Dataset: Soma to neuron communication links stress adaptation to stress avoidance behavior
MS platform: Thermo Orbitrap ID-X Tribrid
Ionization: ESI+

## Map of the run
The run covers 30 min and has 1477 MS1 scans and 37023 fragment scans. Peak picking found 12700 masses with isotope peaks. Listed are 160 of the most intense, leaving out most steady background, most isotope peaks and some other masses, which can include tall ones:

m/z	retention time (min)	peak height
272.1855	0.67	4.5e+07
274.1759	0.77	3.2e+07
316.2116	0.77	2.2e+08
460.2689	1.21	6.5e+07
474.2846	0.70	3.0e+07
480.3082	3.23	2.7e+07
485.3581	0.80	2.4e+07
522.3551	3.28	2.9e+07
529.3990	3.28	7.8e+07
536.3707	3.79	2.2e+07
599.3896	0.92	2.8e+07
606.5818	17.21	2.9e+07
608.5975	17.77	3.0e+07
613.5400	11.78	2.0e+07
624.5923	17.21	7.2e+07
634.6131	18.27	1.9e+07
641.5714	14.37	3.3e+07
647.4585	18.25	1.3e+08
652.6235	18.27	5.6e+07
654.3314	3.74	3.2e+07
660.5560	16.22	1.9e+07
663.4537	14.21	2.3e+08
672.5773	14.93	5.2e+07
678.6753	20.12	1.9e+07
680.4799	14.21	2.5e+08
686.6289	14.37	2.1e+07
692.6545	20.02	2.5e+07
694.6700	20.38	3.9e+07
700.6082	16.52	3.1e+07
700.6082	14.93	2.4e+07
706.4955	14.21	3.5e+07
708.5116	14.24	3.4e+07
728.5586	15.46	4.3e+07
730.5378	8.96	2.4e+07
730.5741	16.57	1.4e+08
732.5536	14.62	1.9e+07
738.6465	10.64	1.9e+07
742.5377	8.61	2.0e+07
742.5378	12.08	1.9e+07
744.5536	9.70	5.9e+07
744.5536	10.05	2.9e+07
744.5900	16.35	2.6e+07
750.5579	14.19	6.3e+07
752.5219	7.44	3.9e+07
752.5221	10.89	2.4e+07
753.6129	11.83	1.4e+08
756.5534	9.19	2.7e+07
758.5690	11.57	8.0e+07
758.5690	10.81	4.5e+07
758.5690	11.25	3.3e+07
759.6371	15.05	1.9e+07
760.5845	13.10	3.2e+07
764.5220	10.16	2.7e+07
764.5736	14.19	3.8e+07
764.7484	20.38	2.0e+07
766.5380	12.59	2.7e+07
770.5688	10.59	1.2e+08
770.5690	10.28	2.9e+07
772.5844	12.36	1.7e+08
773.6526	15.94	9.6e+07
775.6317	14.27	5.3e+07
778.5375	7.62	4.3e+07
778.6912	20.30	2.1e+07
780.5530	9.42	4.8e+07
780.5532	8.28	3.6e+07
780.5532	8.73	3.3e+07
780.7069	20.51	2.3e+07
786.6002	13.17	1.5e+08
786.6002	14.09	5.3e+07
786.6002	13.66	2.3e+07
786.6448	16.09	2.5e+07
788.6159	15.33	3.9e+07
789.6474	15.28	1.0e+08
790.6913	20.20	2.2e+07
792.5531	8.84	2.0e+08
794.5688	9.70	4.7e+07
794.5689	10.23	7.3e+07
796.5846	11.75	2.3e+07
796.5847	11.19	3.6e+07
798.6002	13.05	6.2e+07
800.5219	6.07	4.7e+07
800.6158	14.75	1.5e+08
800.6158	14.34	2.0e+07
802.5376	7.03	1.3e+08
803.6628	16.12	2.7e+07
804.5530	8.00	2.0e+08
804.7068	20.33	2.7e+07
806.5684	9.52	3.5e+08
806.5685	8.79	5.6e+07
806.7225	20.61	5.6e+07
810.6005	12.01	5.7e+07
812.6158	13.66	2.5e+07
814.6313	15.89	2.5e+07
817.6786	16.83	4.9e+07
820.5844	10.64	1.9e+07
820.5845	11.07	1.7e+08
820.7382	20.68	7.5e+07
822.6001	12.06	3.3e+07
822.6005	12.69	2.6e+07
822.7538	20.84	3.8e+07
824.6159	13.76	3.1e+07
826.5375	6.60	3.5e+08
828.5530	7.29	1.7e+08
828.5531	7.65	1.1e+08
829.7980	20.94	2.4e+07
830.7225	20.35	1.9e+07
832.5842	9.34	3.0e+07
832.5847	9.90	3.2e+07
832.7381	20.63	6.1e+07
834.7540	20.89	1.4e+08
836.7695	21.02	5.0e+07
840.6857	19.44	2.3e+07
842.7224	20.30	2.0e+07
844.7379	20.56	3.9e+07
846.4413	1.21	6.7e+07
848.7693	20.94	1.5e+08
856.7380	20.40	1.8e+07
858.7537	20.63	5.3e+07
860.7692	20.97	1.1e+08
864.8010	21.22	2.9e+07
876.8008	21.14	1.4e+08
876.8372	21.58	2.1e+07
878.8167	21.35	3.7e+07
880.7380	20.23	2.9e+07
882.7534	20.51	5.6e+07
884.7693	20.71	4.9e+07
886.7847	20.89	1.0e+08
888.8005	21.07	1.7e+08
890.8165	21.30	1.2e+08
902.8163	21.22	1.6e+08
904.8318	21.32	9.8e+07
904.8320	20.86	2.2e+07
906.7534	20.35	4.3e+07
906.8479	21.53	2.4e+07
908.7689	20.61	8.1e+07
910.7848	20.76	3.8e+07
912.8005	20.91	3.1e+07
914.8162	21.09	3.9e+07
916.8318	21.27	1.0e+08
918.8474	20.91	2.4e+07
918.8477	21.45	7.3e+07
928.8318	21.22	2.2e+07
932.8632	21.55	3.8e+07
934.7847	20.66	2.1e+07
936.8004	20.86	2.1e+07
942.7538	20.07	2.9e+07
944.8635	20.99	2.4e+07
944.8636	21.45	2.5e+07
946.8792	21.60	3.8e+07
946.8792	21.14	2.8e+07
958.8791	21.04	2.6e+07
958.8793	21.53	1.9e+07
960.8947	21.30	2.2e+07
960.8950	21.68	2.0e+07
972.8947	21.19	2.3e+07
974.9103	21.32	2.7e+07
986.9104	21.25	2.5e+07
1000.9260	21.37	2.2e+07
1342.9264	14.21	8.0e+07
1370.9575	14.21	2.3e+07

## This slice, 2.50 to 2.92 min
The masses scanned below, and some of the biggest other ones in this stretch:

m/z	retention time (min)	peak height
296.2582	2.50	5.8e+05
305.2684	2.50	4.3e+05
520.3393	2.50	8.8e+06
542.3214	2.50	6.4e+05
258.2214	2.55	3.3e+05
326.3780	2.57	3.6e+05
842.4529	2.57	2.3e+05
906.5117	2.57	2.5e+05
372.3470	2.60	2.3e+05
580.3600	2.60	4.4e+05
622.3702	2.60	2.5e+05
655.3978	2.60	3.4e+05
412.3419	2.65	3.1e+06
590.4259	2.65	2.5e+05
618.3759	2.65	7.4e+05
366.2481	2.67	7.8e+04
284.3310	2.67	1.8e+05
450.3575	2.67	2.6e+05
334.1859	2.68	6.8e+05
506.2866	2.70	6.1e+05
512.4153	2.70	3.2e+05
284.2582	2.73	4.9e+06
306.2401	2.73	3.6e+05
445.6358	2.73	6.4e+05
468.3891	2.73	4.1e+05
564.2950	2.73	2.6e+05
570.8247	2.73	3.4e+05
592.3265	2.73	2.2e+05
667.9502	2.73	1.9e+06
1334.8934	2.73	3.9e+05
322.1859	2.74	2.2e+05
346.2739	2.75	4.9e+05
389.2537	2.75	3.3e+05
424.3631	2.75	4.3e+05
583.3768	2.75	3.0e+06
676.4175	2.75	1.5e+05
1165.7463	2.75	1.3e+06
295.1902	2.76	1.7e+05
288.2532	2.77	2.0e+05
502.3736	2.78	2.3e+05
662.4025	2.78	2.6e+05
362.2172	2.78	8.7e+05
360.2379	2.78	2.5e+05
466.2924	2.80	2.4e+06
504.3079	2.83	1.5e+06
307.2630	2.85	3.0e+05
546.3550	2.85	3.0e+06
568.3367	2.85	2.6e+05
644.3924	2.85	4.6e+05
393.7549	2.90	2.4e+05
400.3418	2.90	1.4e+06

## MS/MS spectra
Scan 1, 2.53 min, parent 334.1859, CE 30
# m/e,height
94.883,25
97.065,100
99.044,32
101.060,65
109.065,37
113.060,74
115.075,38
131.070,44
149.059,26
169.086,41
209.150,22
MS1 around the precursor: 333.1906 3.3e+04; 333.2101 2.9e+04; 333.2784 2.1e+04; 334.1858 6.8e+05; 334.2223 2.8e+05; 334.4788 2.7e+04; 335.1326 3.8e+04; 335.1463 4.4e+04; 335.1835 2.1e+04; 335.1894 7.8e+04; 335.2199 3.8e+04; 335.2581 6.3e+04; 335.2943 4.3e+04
Composition C15H28NO7+; not identified further. Confidence 0.97.
Assigned peaks:
97.065 C6H9O+
99.044 C5H7O2+
101.060 C5H9O2+
109.065 C7H9O+
113.060 C6H9O2+
115.075 C6H11O2+
131.070 C6H11O3+
149.059 C9H9O2+
169.086 C9H13O3+ loss of C6H15NO4

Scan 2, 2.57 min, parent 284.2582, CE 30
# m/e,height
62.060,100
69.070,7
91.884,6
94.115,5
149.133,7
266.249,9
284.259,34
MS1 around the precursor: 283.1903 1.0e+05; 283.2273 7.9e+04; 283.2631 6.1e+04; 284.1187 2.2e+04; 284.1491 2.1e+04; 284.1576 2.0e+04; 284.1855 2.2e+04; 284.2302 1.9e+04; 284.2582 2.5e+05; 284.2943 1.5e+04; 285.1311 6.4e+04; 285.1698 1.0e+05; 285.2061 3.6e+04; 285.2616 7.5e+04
N-acylethanolamine; NAE 15:1; C17H33NO2; [M+H]+.
Assigned peaks:
62.060 C2H8NO+
69.070 C5H9+
284.259 C17H34NO2+ precursor

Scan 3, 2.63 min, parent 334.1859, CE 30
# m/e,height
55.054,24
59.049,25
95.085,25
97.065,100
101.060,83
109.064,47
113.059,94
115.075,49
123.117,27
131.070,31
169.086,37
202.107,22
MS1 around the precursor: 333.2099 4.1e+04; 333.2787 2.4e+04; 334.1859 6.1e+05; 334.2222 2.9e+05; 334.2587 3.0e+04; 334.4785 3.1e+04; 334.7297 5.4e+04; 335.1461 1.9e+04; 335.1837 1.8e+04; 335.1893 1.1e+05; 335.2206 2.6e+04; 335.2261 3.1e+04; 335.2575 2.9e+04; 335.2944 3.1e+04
Composition C15H28NO7+; not identified further. Confidence 0.97.
Assigned peaks:
55.054 C4H7+
59.049 C3H7O+
95.085 C7H11+
97.065 C6H9O+
101.060 C5H9O2+
109.064 C7H9O+
113.059 C6H9O2+
115.075 C6H11O2+
123.117 C9H15+
131.070 C6H11O3+
169.086 C9H13O3+ loss of C6H15NO4
202.107 C9H16NO4+ loss of C6H12O3

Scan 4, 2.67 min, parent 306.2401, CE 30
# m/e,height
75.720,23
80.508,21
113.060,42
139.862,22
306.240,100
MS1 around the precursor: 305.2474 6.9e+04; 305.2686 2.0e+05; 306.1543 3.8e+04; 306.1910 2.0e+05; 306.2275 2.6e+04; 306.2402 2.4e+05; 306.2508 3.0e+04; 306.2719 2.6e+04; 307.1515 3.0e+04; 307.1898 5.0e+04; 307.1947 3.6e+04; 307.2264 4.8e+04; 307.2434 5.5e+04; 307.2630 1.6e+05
Comes out with scan 2, and the two masses fit one molecule, C17H33NO2, as [M+H]+ there and [M+Na]+ here. So this ion is probably C17H33NNaO2+.

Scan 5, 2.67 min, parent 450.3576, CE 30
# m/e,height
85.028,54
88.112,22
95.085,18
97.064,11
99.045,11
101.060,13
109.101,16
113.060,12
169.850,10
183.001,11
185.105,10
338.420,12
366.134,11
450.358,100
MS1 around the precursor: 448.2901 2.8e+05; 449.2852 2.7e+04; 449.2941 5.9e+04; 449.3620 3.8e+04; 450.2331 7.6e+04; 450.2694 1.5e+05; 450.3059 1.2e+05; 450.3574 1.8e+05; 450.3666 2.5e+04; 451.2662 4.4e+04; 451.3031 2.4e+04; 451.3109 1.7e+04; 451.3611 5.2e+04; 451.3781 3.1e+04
Composition C27H48NO4+; not identified further. Confidence 0.96. Class: Fatty Acyls.
Assigned peaks:
85.028 C4H5O2+
88.112 C5H14N+
95.085 C7H11+
97.064 C6H9O+
99.045 C5H7O2+
101.060 C5H9O2+
109.101 C8H13+
113.060 C6H9O2+
450.358 C27H48NO4+ precursor

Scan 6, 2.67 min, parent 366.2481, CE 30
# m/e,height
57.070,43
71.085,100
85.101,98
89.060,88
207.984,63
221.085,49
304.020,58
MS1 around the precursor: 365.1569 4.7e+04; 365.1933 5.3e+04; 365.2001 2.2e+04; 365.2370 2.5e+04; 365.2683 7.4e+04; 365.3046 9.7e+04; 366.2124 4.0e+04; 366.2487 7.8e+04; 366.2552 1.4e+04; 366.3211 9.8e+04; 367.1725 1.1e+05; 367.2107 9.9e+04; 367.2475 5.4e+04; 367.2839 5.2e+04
Tentative composition C17H36NO7+. This ion alone may not settle the call. Confidence 0.83. The spectrum may be mixed.
Assigned peaks:
57.070 C4H9+
71.085 C5H11+
85.101 C6H13+
89.060 C4H9O2+

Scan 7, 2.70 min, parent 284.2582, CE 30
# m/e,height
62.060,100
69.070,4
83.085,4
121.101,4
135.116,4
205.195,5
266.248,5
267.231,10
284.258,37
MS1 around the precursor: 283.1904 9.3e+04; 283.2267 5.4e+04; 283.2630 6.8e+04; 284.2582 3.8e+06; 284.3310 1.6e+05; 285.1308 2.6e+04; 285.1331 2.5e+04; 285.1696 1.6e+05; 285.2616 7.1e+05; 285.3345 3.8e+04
Lipid: NAE 15:1 (C17H33NO2, [M+H]+).
Assigned peaks:
62.060 C2H8NO+
69.070 C5H9+
83.085 C6H11+
135.116 C10H15+
205.195 C15H25+
266.248 C17H32NO+ loss of H2O
267.231 C17H31O2+ loss of NH3
284.258 C17H34NO2+ precursor

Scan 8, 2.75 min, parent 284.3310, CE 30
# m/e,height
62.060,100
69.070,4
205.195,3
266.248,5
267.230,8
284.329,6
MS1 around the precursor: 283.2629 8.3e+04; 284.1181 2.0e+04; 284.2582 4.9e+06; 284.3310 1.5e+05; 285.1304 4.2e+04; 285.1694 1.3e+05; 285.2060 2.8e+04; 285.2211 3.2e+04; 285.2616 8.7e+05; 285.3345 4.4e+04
Tentative composition C19H42N+. The call may need more than this one scan. Much of the strong signal is not assigned to this ion. The spectrum may be mixed.

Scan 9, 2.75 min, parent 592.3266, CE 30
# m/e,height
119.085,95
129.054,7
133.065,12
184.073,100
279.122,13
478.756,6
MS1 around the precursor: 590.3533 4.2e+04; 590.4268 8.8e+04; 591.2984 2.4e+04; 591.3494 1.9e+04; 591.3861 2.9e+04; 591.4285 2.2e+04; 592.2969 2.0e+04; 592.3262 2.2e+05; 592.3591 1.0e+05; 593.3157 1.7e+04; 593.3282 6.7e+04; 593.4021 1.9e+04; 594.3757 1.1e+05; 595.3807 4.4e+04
Ranked ion formulas (unconfirmed): C35H46NO7+, score 0.82. If C35H46NO7+: assigned product ions: 279.122 C15H19O5+, 133.065 C9H9O+, 129.054 C6H9O3+, 119.085 C9H11+.

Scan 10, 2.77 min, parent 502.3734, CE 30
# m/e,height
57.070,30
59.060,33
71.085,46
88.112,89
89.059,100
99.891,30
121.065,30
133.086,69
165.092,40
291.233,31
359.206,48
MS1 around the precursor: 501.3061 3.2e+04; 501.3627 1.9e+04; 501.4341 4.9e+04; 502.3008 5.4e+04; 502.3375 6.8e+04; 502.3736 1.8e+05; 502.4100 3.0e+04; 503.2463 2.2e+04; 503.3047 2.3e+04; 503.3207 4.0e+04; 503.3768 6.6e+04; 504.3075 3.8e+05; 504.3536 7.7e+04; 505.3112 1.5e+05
Composition C27H52NO7+; not identified further. Confidence 0.99. Class: Benzene and substituted derivatives.
Assigned peaks:
57.070 C4H9+
71.085 C5H11+
121.065 C8H9O+
165.092 C10H13O2+
359.206 C18H31O7+ loss of C9H21N

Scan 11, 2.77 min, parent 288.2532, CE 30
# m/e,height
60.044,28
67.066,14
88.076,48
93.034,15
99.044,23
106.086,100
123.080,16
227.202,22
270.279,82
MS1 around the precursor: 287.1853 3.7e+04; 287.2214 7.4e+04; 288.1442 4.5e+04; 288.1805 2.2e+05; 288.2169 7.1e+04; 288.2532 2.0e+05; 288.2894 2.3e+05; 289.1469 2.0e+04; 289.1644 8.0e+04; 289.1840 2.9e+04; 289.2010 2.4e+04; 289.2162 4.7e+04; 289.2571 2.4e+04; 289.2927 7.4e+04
Likely Lauryl diethanolamide, CCCCCCCCCCCC(=O)N(CCO)CCO or a close isomer (C16H33NO3, [M+H]+). Confidence 0.73. Class: Fatty Acyls. The spectrum may be mixed.
Assigned peaks:
60.044 C2H6NO+
88.076 C4H10NO+
99.044 C5H7O2+
106.086 C4H12NO2+ loss of C12H22O
123.080 C8H11O+

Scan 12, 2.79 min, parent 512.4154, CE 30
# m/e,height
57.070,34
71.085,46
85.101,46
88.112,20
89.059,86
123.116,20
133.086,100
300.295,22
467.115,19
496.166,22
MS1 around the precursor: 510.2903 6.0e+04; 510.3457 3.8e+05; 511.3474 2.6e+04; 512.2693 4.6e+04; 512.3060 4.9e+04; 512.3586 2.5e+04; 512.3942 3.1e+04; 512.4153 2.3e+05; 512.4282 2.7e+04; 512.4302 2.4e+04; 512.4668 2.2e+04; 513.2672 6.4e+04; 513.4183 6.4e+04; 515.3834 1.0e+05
Likely Dodecylheptaglycol, CCCCCCCCCCCCOCCOCCOCCOCCOCCOCCOCCO or a close isomer (C26H54O8, [M+NH4]+). Confidence 0.70.
Assigned peaks:
57.070 C4H9+
71.085 C5H11+
85.101 C6H13+
89.059 C4H9O2+
123.116 C9H15+
133.086 C6H13O3+

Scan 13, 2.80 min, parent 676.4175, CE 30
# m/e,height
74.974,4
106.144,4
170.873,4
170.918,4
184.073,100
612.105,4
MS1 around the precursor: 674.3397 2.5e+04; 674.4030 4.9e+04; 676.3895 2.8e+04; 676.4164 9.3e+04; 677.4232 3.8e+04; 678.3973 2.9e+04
Tentatively the lipid PC 26:3;O2 (C34H62NO10P, [M+H]+). Confidence 0.53.
Assigned peaks:
184.073 C5H15NO4P+

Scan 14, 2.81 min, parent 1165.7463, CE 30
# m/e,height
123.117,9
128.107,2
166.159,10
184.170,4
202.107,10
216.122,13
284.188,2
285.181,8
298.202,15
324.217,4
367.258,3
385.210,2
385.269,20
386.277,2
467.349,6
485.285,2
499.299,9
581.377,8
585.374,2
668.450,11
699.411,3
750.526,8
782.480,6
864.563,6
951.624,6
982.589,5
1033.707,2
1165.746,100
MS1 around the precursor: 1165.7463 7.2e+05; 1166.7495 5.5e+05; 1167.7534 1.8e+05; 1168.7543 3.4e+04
By mass alone: 166.159 C11H20N+, 128.107 C7H14NO+, 123.117 C9H15+.

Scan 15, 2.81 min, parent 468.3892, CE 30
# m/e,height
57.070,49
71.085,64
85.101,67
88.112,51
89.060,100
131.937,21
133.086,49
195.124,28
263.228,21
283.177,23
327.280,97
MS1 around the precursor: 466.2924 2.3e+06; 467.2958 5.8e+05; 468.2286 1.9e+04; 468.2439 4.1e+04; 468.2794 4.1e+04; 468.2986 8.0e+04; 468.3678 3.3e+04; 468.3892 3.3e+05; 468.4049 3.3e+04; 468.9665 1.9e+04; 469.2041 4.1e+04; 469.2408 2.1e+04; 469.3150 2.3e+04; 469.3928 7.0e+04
Composition C24H54NO7+; not identified further. Confidence 0.97. Class: Organooxygen compounds.
Assigned peaks:
57.070 C4H9+
71.085 C5H11+
85.101 C6H13+
195.124 C11H17NO2+•

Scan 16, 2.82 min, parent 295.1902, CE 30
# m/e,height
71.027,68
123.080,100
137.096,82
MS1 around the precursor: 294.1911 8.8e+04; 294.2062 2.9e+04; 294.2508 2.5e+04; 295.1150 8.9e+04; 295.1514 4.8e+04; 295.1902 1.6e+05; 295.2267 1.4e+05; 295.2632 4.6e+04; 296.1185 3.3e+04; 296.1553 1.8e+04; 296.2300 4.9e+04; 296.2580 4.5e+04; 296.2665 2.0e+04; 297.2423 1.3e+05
Tentative composition C17H27O4+. Confidence 0.88. The spectrum may be mixed.
Structure candidates for C17H26O4 [M+H]+, most likely first:
5% CC1=C(C=CC2COC(C)(C)OC2)C(C)(CO)CCC1=O
5% CC(=O)OC1CCC2(C)CC(=O)C(=C(C)C)CC2C1(C)O
4% CC(=O)OCC1(C)CC(=O)CC2(CC(=O)CC(C)(C)C2)C1
86% none of these
Assigned peaks:
123.080 C8H11O+ loss of C9H16O3
137.096 C9H13O+ loss of C8H14O3

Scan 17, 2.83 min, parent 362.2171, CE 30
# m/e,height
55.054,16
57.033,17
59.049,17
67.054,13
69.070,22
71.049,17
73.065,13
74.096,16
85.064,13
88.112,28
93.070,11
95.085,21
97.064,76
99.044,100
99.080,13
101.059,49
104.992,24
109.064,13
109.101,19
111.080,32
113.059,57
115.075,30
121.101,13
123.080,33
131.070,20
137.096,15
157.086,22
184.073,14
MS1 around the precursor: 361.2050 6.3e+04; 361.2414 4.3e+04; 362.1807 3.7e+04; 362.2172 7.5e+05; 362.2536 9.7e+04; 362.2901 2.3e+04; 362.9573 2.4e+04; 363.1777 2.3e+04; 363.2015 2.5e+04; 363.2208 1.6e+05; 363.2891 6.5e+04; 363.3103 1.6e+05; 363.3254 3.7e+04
Composition C17H32NO7+; not identified further. Confidence 0.98.
Assigned peaks:
55.054 C4H7+
57.033 C3H5O+
59.049 C3H7O+
67.054 C5H7+
69.070 C5H9+
71.049 C4H7O+
73.065 C4H9O+
85.064 C5H9O+
93.070 C7H9+
95.085 C7H11+
97.064 C6H9O+
99.044 C5H7O2+
99.080 C6H11O+
101.059 C5H9O2+
109.064 C7H9O+
109.101 C8H13+
111.080 C7H11O+
113.059 C6H9O2+
115.075 C6H11O2+
121.101 C9H13+
123.080 C8H11O+
131.070 C6H11O3+
137.096 C9H13O+
157.086 C8H13O3+

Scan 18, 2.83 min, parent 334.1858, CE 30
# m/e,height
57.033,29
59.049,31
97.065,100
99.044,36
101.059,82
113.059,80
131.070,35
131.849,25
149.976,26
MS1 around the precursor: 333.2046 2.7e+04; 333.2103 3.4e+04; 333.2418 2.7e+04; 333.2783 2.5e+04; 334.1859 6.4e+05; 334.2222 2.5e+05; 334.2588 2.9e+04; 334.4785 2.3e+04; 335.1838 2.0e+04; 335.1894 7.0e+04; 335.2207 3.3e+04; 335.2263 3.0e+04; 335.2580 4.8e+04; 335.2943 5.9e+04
Composition C15H28NO7+; not identified further. This scan alone may not settle the call. Confidence 0.95.
Assigned peaks:
57.033 C3H5O+
59.049 C3H7O+
97.065 C6H9O+
99.044 C5H7O2+
101.059 C5H9O2+
113.059 C6H9O2+
131.070 C6H11O3+

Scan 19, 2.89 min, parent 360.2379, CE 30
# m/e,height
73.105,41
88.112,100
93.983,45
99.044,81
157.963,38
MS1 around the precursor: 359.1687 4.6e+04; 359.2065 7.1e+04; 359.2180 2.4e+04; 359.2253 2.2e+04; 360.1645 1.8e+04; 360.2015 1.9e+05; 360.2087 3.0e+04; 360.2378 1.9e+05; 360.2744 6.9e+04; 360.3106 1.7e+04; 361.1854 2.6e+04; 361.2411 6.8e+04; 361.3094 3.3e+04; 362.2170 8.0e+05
Tentative composition C18H34NO6+. Confidence 0.63. The spectrum may be mixed.
Assigned peaks:
88.112 C5H14N+
99.044 C5H7O2+

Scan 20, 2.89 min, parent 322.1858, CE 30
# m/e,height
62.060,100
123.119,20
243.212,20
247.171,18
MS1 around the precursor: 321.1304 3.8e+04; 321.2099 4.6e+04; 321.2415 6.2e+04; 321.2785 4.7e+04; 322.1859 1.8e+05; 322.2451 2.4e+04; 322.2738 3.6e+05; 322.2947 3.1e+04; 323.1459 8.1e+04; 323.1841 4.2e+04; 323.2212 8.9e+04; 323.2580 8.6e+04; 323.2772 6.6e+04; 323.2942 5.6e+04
Tentative composition C14H28NO7+. This ion alone may not settle the call. Confidence 0.85. The spectrum may be mixed.
Assigned peaks:
62.060 C2H8NO+

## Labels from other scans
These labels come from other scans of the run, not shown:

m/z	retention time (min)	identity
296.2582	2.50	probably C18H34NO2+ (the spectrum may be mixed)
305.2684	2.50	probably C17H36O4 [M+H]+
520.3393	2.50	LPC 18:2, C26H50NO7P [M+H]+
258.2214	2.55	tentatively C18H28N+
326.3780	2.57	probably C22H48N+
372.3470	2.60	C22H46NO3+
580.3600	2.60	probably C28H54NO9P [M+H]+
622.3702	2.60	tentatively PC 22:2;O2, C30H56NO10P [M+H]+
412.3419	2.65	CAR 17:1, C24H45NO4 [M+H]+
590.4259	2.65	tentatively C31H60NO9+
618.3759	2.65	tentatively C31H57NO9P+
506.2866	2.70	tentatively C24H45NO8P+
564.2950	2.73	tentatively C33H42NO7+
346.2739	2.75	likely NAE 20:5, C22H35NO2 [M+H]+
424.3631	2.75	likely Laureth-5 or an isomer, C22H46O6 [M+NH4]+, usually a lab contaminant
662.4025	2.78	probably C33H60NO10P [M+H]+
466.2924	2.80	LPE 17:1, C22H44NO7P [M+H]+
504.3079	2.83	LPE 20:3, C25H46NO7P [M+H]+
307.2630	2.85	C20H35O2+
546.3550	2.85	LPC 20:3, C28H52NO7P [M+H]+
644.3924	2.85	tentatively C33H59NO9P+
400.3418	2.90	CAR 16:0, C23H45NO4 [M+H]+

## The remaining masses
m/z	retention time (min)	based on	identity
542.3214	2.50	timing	probably [M+Na]+ of the molecule that gives 520.3393 (LPC 18:2)
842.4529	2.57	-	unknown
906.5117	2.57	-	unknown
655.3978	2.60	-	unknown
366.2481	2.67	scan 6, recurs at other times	tentatively C17H36NO7+ (the spectrum may be mixed) (perhaps background, or a peak's tail)
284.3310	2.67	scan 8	tentatively C19H42N+ (the spectrum may be mixed)
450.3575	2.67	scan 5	C27H48NO4+
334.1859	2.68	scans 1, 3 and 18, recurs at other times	C15H28NO7+ (perhaps background, or a peak's tail)
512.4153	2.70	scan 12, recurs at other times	likely Dodecylheptaglycol or an isomer, C26H54O8 [M+NH4]+, usually a lab contaminant (perhaps background, or a peak's tail)
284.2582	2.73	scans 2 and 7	NAE 15:1, C17H33NO2 [M+H]+
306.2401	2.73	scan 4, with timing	probably [M+Na]+ of the molecule that gives 284.2582 (NAE 15:1)
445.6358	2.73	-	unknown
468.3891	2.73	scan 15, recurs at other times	C24H54NO7+ (perhaps background, or a peak's tail)
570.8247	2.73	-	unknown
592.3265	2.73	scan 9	unknown
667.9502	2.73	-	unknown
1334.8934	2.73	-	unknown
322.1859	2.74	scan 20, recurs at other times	tentatively C14H28NO7+ (the spectrum may be mixed) (perhaps background, or a peak's tail)
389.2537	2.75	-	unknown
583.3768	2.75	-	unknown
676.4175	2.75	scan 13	tentatively PC 26:3;O2, C34H62NO10P [M+H]+
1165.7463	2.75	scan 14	unknown
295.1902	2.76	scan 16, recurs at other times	tentatively C17H27O4+ (the spectrum may be mixed) (perhaps background, or a peak's tail)
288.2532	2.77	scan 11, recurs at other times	likely Lauryl diethanolamide or an isomer, C16H33NO3 [M+H]+ (the spectrum may be mixed), usually a lab contaminant (perhaps background, or a peak's tail)
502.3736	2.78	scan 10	C27H52NO7+
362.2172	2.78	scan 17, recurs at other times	C17H32NO7+ (perhaps background, or a peak's tail)
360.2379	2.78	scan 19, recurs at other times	tentatively C18H34NO6+ (the spectrum may be mixed) (perhaps background, or a peak's tail)
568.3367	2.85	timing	probably [M+Na]+ of the molecule that gives 546.3550 (LPC 20:3)
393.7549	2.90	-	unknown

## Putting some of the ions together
- At 2.50 min, 2 masses probably come from one molecule, LPC 18:2 (C26H50NO7P): 520.3393 [M+H]+ and 542.3214 [M+Na]+.
- At 2.73 min, 2 masses probably come from one molecule, NAE 15:1 (C17H33NO2): 284.2582 [M+H]+ and 306.2401 [M+Na]+.
- At 2.85 min, 2 masses probably come from one molecule, LPC 20:3 (C28H52NO7P): 546.3550 [M+H]+ and 568.3367 [M+Na]+.